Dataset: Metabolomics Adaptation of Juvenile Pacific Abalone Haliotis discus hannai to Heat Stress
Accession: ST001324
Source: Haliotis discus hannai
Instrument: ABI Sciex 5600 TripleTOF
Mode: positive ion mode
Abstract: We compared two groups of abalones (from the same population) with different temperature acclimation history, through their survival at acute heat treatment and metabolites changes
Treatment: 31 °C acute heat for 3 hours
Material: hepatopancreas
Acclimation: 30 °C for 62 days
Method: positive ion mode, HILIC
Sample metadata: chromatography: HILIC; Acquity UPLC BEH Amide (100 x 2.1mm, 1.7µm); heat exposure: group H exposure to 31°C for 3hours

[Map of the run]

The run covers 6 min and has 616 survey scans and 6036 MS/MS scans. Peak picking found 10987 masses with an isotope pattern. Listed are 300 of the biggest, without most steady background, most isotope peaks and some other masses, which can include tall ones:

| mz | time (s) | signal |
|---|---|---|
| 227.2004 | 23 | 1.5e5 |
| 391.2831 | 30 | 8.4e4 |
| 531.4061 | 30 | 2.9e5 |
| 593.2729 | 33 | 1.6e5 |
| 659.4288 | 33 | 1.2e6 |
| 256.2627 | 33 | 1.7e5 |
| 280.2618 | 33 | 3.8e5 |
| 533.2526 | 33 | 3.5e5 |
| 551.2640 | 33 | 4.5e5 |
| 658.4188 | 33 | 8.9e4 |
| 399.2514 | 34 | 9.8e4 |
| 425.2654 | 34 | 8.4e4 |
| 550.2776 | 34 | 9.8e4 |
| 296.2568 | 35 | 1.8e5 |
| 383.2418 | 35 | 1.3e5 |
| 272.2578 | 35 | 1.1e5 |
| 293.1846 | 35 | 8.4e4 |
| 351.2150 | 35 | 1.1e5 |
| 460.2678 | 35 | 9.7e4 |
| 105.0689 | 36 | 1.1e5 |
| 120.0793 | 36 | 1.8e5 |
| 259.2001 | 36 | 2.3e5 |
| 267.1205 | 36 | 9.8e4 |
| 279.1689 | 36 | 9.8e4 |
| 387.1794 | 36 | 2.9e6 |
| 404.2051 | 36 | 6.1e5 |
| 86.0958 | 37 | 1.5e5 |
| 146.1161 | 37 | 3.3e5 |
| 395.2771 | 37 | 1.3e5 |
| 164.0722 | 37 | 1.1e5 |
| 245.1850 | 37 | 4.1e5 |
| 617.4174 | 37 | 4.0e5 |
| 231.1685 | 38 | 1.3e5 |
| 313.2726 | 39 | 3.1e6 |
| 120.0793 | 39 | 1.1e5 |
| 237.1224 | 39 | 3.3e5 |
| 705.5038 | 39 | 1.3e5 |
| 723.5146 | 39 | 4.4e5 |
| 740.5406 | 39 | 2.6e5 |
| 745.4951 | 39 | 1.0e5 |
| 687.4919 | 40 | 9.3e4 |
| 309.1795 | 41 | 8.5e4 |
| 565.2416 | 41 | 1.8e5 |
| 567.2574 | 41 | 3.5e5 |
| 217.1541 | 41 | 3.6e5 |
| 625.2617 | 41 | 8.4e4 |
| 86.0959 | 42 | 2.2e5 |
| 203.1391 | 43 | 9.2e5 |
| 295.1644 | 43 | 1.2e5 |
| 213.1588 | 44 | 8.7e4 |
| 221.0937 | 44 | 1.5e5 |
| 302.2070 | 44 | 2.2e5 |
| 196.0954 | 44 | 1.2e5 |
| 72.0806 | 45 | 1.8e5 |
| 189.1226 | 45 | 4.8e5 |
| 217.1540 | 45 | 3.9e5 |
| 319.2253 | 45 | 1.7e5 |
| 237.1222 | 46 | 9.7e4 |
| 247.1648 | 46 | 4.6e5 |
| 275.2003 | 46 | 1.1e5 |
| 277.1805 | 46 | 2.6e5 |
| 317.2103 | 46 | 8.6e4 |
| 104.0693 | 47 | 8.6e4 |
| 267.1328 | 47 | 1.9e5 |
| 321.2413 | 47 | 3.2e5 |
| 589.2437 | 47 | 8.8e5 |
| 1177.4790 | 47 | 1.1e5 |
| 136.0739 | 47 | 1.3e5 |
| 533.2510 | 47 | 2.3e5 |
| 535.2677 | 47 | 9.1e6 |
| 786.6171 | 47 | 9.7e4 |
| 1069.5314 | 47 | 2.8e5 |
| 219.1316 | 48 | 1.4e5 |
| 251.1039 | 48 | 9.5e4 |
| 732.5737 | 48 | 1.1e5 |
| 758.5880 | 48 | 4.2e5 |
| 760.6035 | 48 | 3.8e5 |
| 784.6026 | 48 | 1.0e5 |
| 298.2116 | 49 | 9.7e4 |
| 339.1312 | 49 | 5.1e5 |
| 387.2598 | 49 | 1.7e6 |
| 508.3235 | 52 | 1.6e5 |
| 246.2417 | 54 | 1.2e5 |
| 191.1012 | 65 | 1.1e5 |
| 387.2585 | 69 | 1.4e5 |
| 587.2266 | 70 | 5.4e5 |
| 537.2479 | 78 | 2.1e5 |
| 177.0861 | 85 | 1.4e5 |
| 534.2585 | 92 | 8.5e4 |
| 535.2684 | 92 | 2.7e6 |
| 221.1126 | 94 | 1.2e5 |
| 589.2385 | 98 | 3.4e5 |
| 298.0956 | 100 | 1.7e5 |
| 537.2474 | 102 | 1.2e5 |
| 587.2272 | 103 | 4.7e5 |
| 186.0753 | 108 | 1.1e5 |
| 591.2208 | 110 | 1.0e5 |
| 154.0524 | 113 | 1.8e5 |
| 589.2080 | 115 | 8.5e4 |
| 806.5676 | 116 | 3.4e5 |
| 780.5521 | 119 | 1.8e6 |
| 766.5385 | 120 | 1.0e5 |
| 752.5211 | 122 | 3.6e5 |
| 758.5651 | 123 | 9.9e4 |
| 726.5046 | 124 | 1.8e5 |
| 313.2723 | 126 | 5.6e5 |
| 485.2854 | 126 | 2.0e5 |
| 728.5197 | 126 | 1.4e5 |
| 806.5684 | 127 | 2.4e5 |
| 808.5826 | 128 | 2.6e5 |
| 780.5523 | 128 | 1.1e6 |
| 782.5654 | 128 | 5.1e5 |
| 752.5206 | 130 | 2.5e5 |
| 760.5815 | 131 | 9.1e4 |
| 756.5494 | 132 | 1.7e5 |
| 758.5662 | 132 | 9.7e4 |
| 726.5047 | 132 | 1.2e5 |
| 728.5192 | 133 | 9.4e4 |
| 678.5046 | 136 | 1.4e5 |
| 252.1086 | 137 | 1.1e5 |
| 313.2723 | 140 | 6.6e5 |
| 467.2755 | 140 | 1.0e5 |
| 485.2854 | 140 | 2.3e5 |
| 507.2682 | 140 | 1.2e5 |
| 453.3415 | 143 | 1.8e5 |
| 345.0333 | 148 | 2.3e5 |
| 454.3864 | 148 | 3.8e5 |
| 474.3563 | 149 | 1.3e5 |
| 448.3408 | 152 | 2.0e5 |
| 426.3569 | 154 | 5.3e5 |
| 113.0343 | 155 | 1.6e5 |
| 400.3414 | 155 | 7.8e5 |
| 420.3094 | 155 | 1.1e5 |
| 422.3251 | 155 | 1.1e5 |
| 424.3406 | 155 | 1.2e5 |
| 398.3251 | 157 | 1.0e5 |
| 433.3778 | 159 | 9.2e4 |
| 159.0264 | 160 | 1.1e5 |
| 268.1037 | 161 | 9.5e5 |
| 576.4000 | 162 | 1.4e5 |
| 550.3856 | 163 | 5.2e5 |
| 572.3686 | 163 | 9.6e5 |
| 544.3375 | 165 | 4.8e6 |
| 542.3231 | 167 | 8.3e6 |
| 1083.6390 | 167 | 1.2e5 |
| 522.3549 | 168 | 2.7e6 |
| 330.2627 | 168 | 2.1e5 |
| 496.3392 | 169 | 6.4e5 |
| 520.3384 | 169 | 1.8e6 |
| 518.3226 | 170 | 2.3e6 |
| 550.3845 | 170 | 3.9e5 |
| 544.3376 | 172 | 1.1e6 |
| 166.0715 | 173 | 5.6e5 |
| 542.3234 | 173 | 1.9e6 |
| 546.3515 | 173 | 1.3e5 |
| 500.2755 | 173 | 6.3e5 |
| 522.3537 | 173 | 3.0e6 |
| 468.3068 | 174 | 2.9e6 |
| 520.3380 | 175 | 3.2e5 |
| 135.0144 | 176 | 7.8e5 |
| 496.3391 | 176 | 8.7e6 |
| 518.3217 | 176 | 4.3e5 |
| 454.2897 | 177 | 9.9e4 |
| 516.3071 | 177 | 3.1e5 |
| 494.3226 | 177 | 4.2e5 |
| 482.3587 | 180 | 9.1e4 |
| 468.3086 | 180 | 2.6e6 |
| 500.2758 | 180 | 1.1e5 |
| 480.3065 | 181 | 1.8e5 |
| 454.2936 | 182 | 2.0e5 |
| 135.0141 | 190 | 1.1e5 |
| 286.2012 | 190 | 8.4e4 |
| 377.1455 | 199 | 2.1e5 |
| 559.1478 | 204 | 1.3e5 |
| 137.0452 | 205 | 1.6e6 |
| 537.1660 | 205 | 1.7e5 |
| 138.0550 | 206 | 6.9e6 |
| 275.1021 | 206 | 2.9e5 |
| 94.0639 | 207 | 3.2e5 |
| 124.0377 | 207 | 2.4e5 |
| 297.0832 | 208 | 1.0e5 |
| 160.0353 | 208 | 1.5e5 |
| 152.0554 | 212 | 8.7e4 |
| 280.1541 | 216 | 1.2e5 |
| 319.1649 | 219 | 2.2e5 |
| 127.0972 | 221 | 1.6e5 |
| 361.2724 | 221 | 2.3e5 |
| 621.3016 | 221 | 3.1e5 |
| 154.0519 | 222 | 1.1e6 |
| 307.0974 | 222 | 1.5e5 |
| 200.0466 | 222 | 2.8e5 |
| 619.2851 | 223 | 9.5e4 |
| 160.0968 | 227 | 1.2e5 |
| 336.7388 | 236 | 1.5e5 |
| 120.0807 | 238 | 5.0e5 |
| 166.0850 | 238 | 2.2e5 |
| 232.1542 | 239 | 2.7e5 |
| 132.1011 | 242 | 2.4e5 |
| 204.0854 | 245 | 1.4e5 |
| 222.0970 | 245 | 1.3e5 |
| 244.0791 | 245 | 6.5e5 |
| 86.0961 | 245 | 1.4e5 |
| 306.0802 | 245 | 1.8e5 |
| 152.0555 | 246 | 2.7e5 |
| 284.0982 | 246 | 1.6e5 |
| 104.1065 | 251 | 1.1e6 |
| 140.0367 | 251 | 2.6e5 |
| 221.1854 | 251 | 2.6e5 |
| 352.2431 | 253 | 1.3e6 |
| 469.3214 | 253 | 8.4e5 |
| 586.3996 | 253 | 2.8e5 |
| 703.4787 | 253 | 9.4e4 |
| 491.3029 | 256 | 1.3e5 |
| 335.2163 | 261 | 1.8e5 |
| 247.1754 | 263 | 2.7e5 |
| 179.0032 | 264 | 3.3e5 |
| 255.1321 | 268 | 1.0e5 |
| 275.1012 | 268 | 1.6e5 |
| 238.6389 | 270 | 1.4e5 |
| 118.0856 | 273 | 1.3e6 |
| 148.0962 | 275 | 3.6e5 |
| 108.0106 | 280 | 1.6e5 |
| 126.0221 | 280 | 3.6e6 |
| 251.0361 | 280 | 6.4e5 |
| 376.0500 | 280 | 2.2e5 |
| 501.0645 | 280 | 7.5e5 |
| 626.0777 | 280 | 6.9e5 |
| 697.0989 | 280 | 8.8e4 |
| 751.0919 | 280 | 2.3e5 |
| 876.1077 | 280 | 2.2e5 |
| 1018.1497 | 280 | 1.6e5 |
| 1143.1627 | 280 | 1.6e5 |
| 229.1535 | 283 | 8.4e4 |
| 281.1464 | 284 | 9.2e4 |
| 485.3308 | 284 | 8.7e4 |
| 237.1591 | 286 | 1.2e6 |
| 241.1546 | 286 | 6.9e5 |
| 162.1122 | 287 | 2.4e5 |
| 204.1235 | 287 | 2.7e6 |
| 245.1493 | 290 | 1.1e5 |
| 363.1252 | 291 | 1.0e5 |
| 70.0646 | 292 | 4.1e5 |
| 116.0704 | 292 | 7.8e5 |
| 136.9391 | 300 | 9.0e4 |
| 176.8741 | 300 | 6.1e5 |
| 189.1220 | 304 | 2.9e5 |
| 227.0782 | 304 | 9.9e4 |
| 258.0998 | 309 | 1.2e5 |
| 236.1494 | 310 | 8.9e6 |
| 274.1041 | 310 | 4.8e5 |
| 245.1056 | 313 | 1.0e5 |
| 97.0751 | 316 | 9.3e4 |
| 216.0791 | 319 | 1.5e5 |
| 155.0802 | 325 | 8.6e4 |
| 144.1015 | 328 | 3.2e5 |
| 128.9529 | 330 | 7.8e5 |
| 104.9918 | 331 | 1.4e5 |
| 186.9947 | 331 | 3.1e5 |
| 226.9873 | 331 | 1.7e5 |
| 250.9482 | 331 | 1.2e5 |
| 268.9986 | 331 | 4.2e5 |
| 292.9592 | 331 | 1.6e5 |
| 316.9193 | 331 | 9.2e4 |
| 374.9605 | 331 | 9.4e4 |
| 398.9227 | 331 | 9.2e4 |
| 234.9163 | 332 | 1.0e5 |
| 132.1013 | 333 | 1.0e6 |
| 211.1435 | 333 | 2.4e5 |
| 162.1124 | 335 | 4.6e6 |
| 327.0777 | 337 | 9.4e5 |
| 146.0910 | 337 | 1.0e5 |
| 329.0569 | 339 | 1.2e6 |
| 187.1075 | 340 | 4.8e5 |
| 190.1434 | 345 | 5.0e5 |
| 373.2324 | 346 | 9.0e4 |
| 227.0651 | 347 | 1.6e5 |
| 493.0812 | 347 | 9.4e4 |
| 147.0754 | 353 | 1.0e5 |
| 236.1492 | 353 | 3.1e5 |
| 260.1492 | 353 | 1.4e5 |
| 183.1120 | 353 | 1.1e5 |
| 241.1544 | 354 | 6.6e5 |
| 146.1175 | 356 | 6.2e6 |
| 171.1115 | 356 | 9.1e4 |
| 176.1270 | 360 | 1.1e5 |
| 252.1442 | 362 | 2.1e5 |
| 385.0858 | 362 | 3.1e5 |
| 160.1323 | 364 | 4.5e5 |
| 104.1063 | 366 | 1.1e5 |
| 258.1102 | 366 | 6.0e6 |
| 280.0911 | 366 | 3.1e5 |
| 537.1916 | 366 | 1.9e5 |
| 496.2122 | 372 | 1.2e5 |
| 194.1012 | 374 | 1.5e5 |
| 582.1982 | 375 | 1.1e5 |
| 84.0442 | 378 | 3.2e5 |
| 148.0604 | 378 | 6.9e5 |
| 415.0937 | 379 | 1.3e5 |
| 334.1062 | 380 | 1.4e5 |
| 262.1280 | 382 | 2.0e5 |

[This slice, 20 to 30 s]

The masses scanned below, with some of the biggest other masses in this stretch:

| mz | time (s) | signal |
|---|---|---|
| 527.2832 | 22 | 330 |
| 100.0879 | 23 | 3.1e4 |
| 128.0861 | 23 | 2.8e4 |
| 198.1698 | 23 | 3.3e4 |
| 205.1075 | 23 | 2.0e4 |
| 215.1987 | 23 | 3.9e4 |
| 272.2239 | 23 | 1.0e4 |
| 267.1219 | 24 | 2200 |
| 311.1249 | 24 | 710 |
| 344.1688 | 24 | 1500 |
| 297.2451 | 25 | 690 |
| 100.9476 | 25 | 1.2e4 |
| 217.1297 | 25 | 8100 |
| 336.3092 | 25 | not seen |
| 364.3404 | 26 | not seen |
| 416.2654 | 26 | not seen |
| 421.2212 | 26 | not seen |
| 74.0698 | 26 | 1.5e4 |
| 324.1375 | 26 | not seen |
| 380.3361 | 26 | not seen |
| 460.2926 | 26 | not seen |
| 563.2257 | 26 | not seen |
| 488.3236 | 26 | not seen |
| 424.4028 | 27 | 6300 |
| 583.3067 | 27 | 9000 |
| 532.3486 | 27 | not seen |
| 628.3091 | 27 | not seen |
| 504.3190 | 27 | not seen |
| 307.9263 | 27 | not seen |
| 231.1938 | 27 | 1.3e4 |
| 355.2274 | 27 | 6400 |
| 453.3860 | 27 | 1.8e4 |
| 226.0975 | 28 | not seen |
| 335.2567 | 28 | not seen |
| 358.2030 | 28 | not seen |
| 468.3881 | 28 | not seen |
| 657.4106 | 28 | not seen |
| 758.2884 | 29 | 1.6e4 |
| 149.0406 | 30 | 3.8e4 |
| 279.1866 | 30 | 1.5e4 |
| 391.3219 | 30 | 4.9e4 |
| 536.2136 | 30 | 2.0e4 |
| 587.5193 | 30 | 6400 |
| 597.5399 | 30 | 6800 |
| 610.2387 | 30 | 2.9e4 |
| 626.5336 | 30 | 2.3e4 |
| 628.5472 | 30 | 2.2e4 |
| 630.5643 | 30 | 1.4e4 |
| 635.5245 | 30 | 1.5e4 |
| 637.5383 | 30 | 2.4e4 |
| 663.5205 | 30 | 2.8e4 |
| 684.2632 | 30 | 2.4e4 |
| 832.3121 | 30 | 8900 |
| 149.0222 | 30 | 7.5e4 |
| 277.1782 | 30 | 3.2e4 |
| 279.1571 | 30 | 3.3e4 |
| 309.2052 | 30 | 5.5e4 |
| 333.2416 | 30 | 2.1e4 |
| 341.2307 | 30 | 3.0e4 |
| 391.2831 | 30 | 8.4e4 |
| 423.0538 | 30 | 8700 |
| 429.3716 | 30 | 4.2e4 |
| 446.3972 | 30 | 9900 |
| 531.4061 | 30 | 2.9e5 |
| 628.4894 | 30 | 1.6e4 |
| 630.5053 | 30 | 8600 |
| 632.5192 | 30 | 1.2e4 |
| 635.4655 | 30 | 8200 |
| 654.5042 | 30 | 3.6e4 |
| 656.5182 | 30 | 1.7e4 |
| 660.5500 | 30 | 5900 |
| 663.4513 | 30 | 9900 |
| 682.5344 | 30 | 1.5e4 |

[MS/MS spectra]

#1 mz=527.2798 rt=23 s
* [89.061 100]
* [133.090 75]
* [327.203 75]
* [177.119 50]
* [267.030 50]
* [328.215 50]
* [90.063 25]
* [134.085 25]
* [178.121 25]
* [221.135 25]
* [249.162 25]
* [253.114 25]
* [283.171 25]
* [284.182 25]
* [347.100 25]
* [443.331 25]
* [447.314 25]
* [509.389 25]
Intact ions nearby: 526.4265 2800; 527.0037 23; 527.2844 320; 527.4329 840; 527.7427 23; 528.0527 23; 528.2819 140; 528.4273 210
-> Ion formula probably C23H39N6O8+. This spectrum alone may not be enough to confirm it. Estimated probability 0.52. The spectrum may be mixed.
Fragment ions:
  347.100 = C10H15N6O8+
  284.182 = C10H26N3O6+
  253.114 = C7H17N4O6+
  249.162 = C14H21N2O2+
  221.135 = C17H17+
  89.061 = C4H9O2+

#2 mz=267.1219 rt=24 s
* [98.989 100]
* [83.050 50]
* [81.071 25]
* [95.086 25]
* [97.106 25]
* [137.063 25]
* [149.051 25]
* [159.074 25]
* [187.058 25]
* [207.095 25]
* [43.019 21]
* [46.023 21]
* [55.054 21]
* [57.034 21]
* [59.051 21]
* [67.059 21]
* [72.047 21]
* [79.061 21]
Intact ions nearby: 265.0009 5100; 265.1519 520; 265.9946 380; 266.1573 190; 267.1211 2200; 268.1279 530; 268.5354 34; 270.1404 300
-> Fragments with one fitting formula: 95.086 C7H11+, 81.071 C6H9+, 59.051 C3H7O+, 57.034 C3H5O+, 55.054 C4H7+, 43.019 C2H3O+.

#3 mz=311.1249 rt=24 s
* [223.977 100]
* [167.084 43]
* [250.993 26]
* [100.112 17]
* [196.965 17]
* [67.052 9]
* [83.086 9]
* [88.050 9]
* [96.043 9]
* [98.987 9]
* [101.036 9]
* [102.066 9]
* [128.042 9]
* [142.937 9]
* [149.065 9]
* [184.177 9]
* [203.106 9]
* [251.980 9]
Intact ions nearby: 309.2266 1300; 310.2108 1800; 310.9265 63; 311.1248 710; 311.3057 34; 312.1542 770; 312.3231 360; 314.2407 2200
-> Ion formula probably C14H19N2O6+. This spectrum alone may not be enough to confirm it. Much of the strong signal is not assigned to this ion.

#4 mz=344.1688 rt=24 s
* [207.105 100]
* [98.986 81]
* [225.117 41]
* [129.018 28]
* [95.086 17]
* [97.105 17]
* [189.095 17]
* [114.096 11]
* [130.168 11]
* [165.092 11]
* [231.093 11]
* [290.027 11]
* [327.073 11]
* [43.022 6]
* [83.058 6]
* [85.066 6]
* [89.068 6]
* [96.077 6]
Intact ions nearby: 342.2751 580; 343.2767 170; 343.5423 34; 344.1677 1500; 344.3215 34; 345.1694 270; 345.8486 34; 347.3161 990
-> Ion formula probably C16H26NO7+. Estimated probability 0.59.
Fragment ions:
  207.105 = C12H15O3+
  165.092 = C10H13O2+
  129.018 = C5H5O4+
  95.086 = C7H11+
  85.066 = C5H9O+

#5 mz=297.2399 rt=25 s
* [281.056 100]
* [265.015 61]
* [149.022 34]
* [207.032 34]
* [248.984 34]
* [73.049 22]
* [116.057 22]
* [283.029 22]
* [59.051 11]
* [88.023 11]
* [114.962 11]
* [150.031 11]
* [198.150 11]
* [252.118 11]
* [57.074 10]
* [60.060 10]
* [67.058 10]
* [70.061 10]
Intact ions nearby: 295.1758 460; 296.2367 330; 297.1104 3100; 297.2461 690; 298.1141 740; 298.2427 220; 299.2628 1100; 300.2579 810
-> Fragments with one fitting formula: 59.051 C3H7O+.

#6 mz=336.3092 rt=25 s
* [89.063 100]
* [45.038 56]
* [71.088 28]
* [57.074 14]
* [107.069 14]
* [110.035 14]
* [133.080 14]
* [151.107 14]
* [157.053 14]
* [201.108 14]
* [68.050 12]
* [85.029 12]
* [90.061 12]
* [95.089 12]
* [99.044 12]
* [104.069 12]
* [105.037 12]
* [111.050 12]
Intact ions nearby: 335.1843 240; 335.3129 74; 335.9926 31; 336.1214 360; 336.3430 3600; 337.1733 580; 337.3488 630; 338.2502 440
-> Not annotated.

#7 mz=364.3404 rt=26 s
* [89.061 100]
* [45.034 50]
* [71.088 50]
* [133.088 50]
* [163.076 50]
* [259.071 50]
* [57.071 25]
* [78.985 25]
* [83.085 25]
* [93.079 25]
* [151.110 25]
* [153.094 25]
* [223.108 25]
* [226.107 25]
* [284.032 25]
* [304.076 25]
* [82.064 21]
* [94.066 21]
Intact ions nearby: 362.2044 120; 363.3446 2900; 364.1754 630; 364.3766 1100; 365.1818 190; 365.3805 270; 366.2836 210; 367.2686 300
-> Fragments with one fitting formula: 89.061 C4H9O2+, 57.071 C4H9+, 45.034 C2H5O+.

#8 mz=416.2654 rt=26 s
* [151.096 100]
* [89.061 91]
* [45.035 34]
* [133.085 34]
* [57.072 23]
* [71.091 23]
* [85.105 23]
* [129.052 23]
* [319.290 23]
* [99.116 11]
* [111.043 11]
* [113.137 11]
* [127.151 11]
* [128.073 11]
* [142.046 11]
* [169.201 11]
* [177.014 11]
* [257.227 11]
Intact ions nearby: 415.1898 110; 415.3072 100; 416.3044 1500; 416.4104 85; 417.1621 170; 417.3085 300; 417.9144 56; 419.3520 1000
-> Fragments with one fitting formula: 89.061 C4H9O2+, 45.035 C2H5O+.

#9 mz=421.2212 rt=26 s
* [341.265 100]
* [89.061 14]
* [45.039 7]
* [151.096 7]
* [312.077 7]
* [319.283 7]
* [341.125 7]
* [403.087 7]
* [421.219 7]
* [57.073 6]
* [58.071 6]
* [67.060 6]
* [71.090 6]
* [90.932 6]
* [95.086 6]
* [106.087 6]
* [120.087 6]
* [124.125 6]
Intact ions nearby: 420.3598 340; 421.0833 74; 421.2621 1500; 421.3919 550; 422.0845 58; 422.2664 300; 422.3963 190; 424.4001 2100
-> Fragments with one fitting formula: 106.087 C4H12NO2+, 95.086 C7H11+, 89.061 C4H9O2+.

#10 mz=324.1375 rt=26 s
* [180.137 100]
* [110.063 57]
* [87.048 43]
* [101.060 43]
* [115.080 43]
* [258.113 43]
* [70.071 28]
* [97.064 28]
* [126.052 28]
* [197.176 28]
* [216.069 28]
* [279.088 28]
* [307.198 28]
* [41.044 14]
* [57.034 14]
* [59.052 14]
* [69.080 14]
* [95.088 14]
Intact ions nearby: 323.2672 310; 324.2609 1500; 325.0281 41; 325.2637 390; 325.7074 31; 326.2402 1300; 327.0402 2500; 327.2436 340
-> Fragments with one fitting formula: 95.088 C7H11+, 57.034 C3H5O+.

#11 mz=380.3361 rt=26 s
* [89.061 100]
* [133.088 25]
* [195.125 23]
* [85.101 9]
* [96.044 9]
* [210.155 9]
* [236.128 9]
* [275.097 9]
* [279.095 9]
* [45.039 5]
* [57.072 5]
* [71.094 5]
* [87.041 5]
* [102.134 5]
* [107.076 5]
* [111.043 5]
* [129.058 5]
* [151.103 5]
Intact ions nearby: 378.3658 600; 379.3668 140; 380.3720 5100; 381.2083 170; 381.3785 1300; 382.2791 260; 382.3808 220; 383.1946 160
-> [M+NH4]+ of C20H42O5; a weak lead is 3,6,9,12-Tetraoxatetracosan-1-ol, CCCCCCCCCCCCOCCOCCOCCOCCO or something close to it. Estimated probability 0.53.
Fragment ions:
  195.125 = C8H19O5+
  85.101 = C6H13+

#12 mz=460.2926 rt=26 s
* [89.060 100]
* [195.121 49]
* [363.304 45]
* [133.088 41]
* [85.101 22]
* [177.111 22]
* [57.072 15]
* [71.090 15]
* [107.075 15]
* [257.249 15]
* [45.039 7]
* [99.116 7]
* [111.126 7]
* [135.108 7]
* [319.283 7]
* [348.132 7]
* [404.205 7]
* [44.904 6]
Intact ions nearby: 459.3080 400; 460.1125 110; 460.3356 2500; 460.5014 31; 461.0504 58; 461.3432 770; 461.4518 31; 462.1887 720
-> Fragments with one fitting formula: 89.060 C4H9O2+, 85.101 C6H13+.

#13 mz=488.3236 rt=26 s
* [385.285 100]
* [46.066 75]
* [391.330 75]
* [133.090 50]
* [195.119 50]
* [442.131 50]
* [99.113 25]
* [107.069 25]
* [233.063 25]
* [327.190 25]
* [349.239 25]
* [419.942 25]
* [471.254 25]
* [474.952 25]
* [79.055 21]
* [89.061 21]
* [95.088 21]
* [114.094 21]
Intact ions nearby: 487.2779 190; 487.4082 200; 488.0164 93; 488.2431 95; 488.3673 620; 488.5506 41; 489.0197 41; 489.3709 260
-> Fragments with one fitting formula: 95.088 C7H11+, 89.061 C4H9O2+, 79.055 C6H7+, 46.066 C2H8N+.

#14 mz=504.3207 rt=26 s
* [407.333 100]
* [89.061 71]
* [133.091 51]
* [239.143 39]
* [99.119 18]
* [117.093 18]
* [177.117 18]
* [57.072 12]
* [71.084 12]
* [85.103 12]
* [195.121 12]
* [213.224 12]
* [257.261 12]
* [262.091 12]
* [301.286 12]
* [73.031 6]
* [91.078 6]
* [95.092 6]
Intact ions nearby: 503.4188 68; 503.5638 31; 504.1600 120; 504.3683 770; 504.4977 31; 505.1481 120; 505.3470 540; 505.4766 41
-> Fragments with one fitting formula: 117.093 C6H13O2+, 99.119 C7H15+, 89.061 C4H9O2+, 85.103 C6H13+.

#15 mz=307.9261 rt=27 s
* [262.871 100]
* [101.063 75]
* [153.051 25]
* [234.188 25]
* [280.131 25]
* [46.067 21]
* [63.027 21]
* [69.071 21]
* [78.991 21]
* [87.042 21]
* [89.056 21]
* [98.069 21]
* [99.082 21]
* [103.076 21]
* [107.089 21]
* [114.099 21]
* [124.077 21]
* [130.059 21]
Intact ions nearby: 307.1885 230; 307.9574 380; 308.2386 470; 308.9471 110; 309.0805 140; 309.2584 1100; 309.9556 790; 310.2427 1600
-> Precursor loses C2H7N to 262.871. Fragments with one fitting formula: 69.071 C5H9+.

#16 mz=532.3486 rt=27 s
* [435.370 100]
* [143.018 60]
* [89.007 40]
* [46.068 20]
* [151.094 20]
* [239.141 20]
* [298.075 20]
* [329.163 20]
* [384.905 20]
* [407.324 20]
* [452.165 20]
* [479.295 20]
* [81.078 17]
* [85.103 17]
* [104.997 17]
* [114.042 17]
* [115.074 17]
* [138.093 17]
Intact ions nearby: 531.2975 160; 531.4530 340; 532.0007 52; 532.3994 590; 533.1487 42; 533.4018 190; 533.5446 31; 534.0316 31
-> Fragments with one fitting formula: 85.103 C6H13+.

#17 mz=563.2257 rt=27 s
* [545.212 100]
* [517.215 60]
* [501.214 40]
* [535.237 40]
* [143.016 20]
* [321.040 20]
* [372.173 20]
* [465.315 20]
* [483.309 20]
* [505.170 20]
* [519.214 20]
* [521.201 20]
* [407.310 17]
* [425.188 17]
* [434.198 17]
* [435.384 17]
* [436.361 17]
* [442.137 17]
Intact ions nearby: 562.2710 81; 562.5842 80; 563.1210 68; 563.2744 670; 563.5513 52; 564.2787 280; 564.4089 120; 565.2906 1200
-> Formula candidates: C28H34ClF2N4O4+ 0.20. Precursor loses CO to 535.237.

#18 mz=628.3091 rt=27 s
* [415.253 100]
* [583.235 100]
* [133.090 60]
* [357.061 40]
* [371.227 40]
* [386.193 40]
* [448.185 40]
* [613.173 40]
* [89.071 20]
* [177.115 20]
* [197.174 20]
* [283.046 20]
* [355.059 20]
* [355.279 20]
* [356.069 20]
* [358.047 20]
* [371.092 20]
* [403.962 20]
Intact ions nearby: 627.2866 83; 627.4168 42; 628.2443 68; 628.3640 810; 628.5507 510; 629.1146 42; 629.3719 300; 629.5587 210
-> Fragments with one fitting formula: 89.071 C3H9N2O+.

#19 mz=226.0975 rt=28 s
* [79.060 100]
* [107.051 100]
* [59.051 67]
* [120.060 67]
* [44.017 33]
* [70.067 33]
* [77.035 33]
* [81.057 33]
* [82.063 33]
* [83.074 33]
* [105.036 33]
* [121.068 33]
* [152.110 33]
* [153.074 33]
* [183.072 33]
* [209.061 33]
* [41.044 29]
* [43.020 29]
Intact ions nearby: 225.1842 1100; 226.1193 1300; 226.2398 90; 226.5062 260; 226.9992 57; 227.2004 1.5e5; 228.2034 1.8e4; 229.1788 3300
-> Ion formula probably C13H12N3O+. Much of the strong signal is not assigned to this ion.

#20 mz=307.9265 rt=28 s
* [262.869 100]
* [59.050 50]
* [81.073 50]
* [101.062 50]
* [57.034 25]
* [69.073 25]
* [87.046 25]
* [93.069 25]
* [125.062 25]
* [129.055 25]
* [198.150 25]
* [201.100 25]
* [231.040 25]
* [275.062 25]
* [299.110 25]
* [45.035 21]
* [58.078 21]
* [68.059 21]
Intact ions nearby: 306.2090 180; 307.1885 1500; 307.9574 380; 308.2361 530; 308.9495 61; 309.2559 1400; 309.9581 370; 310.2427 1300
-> Fragments with one fitting formula: 59.050 C3H7O+, 57.034 C3H5O+, 45.035 C2H5O+.

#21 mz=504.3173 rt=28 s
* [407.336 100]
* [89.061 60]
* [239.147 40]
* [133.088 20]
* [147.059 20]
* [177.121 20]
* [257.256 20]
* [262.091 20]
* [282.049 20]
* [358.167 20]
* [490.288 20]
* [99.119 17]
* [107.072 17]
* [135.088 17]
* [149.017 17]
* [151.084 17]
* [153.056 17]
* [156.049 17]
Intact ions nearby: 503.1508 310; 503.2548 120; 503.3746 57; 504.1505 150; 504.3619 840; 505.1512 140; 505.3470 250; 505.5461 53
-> Fragments with one fitting formula: 99.119 C7H15+, 89.061 C4H9O2+.

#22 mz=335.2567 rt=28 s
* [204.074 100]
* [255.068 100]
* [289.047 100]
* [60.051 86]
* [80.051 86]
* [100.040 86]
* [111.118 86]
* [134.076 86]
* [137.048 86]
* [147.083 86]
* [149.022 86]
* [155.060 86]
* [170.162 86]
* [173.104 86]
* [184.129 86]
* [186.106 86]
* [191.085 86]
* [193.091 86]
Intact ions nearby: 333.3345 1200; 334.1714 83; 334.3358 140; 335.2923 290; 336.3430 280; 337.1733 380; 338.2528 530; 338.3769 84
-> Composition C21H35O3+; not identified further. A better scan would help confirm this. Much of the strong signal is not assigned to this ion.

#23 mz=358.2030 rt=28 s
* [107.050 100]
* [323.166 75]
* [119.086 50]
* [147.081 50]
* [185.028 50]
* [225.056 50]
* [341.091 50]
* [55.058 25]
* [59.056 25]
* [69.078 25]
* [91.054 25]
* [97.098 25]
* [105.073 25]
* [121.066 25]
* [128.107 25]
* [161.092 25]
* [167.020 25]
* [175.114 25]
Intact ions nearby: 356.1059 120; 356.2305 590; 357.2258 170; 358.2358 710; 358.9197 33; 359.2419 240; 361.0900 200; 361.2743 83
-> Fragments with one fitting formula: 161.092 C6H13N2O3+.

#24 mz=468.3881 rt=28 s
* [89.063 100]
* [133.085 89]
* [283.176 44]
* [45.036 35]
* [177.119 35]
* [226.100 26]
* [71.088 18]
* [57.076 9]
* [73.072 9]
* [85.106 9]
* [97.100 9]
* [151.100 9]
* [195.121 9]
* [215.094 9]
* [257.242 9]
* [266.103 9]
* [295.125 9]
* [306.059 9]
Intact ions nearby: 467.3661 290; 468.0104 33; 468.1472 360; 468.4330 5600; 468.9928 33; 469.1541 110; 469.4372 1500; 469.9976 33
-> Fragments with one fitting formula: 97.100 C7H13+.

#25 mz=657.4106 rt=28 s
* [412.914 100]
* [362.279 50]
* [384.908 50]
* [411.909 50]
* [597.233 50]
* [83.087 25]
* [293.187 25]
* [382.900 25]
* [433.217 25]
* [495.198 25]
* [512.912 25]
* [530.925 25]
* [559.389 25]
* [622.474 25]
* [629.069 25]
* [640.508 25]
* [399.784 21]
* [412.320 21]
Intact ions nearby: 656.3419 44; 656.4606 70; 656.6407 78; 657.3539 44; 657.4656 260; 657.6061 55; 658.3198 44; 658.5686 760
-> Fragments with one fitting formula: 83.087 C6H11+.

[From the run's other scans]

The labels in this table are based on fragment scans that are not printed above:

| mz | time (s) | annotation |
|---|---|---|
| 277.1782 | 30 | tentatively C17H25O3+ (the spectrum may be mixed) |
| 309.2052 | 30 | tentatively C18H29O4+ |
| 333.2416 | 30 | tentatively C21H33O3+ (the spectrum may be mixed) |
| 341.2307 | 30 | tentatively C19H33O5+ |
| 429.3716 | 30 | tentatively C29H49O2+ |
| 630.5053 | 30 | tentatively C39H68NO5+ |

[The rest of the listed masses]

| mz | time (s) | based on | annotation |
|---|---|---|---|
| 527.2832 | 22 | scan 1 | tentatively C23H39N6O8+ (the spectrum may be mixed) |
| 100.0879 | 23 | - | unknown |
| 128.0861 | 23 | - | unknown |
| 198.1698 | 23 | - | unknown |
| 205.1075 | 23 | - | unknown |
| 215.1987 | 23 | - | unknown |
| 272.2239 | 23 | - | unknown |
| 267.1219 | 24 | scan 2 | unknown |
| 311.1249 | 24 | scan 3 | tentatively C14H19N2O6+ (the spectrum may be mixed) |
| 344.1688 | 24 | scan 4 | tentatively C16H26NO7+ |
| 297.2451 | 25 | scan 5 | unknown |
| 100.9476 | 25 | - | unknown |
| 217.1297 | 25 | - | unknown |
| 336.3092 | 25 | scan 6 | unknown |
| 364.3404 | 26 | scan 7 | unknown |
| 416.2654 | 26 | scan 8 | unknown |
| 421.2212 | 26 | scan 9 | unknown |
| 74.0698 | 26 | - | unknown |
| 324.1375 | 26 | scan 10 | unknown |
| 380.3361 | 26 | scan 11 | tentatively 3,6,9,12-Tetraoxatetracosan-1-ol or an isomer, C20H42O5 [M+NH4]+, usually a lab contaminant (not in the survey scan, so doubtful) |
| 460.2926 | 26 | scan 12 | unknown |
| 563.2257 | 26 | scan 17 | unknown |
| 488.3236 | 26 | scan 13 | unknown |
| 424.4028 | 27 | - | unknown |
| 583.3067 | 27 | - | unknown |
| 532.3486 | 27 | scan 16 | unknown |
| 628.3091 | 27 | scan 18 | unknown |
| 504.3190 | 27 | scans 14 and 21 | unknown |
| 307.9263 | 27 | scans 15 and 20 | unknown |
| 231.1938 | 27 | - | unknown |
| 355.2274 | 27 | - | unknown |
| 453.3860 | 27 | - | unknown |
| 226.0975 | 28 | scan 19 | tentatively C13H12N3O+ (the spectrum may be mixed) (not in the survey scan, so doubtful) |
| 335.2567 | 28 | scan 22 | probably C21H35O3+ (the spectrum may be mixed) (not in the survey scan, so doubtful) |
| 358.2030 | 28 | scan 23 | unknown |
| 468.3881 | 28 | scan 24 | unknown |
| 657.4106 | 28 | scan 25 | unknown |
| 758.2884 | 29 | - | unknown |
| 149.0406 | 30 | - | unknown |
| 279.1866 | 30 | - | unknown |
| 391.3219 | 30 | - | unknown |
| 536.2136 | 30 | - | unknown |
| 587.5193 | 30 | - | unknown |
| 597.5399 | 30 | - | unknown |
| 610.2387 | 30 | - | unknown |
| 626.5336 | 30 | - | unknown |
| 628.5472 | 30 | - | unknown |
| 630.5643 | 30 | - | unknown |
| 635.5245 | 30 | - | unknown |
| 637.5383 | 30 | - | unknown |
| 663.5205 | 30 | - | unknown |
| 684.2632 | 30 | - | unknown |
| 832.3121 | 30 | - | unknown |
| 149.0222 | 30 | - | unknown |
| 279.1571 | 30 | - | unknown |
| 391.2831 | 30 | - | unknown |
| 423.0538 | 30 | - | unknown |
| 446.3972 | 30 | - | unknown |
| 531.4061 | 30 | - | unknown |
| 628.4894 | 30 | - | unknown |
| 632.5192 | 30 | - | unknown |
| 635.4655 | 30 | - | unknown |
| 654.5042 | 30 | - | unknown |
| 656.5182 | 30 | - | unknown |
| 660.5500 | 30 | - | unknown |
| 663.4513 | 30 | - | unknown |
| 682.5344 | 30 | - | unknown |